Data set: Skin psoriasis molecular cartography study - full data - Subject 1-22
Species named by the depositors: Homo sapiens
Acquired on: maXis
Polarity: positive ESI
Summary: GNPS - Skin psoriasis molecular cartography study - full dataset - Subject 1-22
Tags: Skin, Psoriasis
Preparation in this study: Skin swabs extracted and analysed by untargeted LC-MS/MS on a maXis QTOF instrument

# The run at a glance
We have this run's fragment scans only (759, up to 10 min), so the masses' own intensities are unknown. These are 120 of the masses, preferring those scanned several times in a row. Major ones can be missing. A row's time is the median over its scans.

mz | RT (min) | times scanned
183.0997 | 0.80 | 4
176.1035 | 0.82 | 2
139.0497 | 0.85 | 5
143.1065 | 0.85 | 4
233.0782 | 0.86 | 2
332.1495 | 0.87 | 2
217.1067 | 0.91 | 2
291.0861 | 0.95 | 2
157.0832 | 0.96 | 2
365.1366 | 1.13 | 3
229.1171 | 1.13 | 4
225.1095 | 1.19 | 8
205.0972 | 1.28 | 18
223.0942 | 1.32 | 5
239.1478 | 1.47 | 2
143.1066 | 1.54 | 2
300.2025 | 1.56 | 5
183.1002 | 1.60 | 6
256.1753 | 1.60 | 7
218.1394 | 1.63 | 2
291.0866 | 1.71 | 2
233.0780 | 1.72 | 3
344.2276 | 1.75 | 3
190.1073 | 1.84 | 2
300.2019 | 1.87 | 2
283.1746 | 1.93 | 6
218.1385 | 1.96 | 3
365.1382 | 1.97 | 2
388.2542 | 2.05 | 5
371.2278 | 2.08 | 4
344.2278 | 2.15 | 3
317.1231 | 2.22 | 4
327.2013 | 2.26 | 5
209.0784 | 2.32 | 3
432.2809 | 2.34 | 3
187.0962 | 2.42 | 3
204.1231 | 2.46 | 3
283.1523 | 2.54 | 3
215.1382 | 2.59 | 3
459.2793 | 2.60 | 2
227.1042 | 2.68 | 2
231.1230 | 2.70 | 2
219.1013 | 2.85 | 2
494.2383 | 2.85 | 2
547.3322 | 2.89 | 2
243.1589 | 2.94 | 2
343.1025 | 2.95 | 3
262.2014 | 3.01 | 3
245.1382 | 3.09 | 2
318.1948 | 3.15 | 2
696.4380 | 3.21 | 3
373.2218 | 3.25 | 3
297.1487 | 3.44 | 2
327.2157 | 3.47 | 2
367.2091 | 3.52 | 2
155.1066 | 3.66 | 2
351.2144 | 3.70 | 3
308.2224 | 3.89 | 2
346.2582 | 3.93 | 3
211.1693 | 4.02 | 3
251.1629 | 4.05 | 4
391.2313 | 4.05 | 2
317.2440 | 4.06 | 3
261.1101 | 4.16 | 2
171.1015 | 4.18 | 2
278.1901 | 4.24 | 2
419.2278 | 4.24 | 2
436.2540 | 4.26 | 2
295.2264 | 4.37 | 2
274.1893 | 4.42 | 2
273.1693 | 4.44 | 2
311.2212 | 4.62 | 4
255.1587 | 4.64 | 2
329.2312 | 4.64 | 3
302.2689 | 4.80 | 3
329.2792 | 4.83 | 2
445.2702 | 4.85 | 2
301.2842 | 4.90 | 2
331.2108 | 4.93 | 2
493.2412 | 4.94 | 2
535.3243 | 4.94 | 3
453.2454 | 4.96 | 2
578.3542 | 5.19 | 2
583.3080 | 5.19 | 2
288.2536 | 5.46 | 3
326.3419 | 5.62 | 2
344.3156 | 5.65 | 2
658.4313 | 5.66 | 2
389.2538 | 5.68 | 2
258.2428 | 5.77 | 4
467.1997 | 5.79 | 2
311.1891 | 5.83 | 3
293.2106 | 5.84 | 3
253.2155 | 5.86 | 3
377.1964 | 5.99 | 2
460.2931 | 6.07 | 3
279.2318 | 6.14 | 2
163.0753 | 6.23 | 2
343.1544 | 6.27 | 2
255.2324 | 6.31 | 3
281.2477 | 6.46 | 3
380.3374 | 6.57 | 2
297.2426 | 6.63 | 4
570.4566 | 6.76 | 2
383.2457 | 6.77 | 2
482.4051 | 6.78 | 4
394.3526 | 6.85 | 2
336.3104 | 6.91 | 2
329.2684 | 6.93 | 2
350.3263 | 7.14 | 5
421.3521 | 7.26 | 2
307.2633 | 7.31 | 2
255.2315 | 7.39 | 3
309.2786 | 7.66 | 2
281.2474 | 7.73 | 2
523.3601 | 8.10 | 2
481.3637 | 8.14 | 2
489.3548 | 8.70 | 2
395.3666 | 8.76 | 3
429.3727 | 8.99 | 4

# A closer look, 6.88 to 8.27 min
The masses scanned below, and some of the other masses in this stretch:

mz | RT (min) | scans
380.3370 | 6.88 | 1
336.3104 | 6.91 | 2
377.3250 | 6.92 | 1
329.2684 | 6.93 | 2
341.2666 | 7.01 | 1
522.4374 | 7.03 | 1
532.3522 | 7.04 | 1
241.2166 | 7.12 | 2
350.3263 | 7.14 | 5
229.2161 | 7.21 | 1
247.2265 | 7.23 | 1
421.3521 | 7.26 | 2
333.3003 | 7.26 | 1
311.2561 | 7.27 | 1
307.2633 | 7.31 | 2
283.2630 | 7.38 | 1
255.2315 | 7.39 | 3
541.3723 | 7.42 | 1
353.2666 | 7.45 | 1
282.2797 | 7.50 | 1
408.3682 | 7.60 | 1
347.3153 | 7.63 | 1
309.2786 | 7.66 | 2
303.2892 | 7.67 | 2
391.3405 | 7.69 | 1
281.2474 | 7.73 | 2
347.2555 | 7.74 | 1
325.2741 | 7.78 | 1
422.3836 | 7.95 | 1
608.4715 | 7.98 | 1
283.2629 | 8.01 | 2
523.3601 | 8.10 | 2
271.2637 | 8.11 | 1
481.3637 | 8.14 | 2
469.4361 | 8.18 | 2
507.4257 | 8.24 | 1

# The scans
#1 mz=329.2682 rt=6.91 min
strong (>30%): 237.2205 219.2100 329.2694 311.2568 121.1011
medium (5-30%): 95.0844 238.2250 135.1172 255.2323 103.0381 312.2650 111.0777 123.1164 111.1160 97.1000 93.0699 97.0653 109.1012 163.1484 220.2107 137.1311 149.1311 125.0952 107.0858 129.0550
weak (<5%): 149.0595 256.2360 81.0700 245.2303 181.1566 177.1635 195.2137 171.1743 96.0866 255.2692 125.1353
Likely the lipid MG 16:1 (C19H36O4, [M+H]+).

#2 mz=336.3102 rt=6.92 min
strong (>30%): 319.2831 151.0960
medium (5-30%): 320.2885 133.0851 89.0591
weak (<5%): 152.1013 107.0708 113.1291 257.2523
[M+NH4]+ of C18H38O4; probably Triethylene Glycol Monododecyl Ether, CCCCCCCCCCCCOCCOCCOCCO or a near isomer. Class: Organooxygen compounds.

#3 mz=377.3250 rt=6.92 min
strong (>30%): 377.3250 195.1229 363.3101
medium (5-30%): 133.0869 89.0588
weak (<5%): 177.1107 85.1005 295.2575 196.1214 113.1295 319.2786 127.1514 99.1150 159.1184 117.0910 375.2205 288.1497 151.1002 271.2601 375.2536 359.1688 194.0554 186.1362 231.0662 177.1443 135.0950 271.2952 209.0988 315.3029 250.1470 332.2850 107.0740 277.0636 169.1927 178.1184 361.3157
Ion formula probably C21H45O5+. Class: Organooxygen compounds.
Possible structures for C21H44O5 [M+H]+ (probability): 38% 2-[2-[2-(2-tridecoxyethoxy)ethoxy]ethoxy]ethanol, CCCCCCCCCCCCCOCCOCCOCCOCCO; 62% not listed

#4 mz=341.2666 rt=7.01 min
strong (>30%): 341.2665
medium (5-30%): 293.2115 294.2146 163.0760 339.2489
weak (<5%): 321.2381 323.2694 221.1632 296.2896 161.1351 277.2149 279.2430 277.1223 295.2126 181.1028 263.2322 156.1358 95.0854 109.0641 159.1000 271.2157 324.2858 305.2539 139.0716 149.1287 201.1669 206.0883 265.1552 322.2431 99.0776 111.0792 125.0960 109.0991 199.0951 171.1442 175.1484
Ion formula probably C18H38NaO4+. This ion alone may not settle the call.

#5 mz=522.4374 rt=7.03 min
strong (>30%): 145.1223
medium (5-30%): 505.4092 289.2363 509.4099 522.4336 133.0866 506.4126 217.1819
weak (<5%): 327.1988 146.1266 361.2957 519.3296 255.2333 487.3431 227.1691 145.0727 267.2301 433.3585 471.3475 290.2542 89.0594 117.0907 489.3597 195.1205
Tentatively 1,6,11,16,21,26,31-heptaoxacyclopentatriacontane, C1CCOCCCCOCCCCOCCCCOCCCCOCCCCOCCCCOC1 (C28H56O7, [M+NH4]+).
Possible structures for C28H56O7 [M+NH4]+ (probability): 60% 1,6,11,16,21,26,31-heptaoxacyclopentatriacontane, C1CCOCCCCOCCCCOCCCCOCCCCOCCCCOCCCCOC1; 40% not listed

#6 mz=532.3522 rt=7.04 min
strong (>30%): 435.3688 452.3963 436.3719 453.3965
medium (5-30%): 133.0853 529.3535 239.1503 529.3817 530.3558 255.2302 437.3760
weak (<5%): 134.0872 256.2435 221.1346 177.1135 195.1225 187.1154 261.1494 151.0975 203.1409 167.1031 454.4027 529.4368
[M+NH4]+ of C24H50O9S; a weak lead is CCCCCCCCCCCCCCOCCOCCOCCOCCOCCOS(=O)(=O)O or something close to it.

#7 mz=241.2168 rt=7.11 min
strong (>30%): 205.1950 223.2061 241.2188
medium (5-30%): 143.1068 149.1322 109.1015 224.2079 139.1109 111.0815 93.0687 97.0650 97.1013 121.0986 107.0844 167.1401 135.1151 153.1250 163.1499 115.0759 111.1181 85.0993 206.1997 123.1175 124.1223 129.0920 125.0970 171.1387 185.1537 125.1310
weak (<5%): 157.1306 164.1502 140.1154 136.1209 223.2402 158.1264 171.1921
C15H29O2+; most likely C15H28O2 as [M+H]+. No structure assigned.

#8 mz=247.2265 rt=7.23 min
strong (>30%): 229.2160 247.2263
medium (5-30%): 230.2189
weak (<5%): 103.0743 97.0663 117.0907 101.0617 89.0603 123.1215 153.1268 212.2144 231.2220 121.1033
Ion formula probably C14H31O3+.

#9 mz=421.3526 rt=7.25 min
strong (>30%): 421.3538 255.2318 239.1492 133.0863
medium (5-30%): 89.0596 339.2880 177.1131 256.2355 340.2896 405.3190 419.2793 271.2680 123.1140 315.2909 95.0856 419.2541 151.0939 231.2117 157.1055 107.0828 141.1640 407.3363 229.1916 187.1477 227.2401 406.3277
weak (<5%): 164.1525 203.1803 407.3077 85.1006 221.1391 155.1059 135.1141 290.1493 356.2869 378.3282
C23H49O6+; most likely C23H48O6 as [M+H]+. No structure assigned. This scan alone may not settle the call.
Possible structures for C23H48O6 [M+H]+ (probability): 21% 2-[2-[2-[2-(2-tridecoxyethoxy)ethoxy]ethoxy]ethoxy]ethanol, CCCCCCCCCCCCCOCCOCCOCCOCCOCCO; 6% CCCCCCCCOCCOCCOCCOCCOCCOCCCCC; 5% CCCCCCCOCCOCCOCCOCCOCCOCCCCCC; 3% CCCCCCCC(CCCCC)OCCOCCOCCOCCOCCO; 3% CCC(CCCCCCOCCOCCOCCOCCOCCO)CC(C)C; 62% not listed

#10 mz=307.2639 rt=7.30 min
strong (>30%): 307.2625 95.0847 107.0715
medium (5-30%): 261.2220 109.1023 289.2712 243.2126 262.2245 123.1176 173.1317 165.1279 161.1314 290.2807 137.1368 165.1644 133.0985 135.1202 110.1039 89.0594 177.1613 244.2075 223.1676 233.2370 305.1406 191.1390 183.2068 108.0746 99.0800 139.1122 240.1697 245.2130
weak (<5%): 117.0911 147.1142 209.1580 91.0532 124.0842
Likely the lipid FA 18:3 ethyl ester (C20H34O2, [M+H]+).

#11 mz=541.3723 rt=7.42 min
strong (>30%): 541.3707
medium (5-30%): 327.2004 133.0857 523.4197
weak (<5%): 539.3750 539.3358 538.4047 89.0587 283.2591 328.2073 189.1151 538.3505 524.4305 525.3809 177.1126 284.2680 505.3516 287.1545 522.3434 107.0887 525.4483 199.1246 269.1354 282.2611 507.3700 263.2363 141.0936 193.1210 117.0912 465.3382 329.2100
Ion formula probably C30H53O8+.

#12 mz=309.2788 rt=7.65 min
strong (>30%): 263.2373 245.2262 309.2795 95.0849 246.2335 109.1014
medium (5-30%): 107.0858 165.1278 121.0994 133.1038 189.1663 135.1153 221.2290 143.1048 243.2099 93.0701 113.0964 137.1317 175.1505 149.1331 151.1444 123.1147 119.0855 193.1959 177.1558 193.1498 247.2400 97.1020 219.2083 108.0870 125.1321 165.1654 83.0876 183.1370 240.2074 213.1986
A weak lead: FA 18:2 ethyl ester, C20H36O2, [M+H]+.

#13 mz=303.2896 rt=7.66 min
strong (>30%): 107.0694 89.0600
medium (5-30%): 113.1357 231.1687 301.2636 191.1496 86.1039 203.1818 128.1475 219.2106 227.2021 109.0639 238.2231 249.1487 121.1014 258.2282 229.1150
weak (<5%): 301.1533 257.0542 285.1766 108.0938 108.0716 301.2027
C18H39O3+; most likely C18H38O3 as [M+H]+. No structure assigned. This scan alone may not settle the call.
Possible structures for C18H38O3 [M+H]+ (probability): 41% 2-(2-tetradecoxyethoxy)ethanol, CCCCCCCCCCCCCCOCCOCCO; 59% not listed

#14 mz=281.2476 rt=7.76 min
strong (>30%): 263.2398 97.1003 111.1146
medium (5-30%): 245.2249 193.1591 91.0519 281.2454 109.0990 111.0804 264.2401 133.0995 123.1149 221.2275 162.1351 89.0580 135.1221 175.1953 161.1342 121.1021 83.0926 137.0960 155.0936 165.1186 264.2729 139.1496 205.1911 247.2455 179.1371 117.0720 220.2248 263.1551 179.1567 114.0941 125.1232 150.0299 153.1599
Ion formula C18H33O2+; adduct and structure open. Much of the strong signal is not assigned to this ion.

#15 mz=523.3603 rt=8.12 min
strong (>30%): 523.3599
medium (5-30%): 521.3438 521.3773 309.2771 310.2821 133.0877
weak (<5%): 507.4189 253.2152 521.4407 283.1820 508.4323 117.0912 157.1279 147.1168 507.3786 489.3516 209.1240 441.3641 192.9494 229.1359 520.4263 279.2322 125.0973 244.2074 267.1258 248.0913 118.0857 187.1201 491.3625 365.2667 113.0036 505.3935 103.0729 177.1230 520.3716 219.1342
Ion formula probably C28H52NaO7+. This scan alone may not settle the call.

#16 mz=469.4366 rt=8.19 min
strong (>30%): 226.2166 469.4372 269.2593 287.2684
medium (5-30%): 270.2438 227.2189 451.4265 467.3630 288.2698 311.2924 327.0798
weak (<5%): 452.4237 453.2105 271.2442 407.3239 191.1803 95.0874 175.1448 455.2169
[M+H]+ of C28H56N2O3; probably N-[2-[dodecanoyl(2-hydroxyethyl)amino]ethyl]dodecanamide, CCCCCCCCCCCC(=O)NCCN(CCO)C(=O)CCCCCCCCCCC or a near isomer. Class: Fatty Acyls.

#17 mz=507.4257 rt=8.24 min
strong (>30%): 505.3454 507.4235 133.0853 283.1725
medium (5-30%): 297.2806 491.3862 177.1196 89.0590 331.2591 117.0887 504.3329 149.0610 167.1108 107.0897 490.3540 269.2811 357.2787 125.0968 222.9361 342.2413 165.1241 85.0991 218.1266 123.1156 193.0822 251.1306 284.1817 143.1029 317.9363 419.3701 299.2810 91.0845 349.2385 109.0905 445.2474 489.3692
Ion formula probably C28H59O7+.

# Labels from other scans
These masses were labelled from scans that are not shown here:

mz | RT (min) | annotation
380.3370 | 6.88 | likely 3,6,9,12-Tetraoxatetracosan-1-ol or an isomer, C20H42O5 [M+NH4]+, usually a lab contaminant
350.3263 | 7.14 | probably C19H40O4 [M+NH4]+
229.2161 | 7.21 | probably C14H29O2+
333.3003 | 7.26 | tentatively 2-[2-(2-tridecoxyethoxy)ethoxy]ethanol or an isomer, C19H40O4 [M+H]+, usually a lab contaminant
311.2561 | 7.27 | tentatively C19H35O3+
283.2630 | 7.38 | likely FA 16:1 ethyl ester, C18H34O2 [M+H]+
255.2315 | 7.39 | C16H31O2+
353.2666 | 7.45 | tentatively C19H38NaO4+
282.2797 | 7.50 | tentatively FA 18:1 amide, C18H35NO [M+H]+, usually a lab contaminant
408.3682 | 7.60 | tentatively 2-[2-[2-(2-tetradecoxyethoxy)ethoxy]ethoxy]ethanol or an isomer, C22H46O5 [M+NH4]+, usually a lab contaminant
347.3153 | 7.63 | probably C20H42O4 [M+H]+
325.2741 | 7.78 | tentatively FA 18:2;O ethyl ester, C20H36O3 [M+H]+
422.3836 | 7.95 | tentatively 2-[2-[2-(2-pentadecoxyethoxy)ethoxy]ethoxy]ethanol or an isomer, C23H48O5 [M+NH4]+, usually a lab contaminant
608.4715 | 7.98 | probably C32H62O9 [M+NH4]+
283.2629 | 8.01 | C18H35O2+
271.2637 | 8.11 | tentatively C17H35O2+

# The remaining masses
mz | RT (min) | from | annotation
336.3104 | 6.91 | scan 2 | likely Triethylene Glycol Monododecyl Ether or an isomer, C18H38O4 [M+NH4]+, usually a lab contaminant
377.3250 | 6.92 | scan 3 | tentatively C21H45O5+
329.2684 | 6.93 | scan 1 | likely MG 16:1, C19H36O4 [M+H]+
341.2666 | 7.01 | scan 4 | tentatively C18H38NaO4+
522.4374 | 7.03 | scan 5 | tentatively 1,6,11,16,21,26,31-heptaoxacyclopentatriacontane, C28H56O7 [M+NH4]+, usually a lab contaminant
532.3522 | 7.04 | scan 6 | tentatively CCCCCCCCCCCCCCOCCOCCOCCOCCOCCOS(=O)(=O)O or an isomer, C24H50O9S [M+NH4]+, usually a lab contaminant
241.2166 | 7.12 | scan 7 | probably C15H28O2 [M+H]+
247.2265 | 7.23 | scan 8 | tentatively C14H31O3+
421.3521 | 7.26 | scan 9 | probably C23H48O6 [M+H]+
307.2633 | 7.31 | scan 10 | likely FA 18:3 ethyl ester, C20H34O2 [M+H]+
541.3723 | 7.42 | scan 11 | tentatively C30H53O8+
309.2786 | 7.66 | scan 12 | tentatively FA 18:2 ethyl ester, C20H36O2 [M+H]+
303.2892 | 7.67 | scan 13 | probably C18H38O3 [M+H]+
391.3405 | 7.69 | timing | probably [M+H]+ of the molecule that gives 408.3682 (C22H46O5), usually a lab contaminant
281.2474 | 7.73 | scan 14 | probably C18H33O2+ (the spectrum may be mixed)
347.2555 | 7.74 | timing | probably [M+Na]+ of the molecule that gives 325.2741 (tentatively FA 18:2;O ethyl ester)
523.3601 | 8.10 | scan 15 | tentatively C28H52NaO7+
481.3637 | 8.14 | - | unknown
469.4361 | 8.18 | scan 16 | likely N-[2-[dodecanoyl(2-hydroxyethyl)amino]ethyl]dodecanamide or an isomer, C28H56N2O3 [M+H]+, usually a lab contaminant
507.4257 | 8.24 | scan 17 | tentatively C28H59O7+

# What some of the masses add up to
- At 7.60 min, 2 masses probably come from one molecule, tentatively 2-[2-[2-(2-tetradecoxyethoxy)ethoxy]ethoxy]ethanol or an isomer (C22H46O5), usually a lab contaminant: 408.3682 [M+NH4]+ and 391.3405 [M+H]+.
- At 7.78 min, 2 masses probably come from one molecule, tentatively FA 18:2;O ethyl ester (C20H36O3): 325.2741 [M+H]+ and 347.2555 [M+Na]+.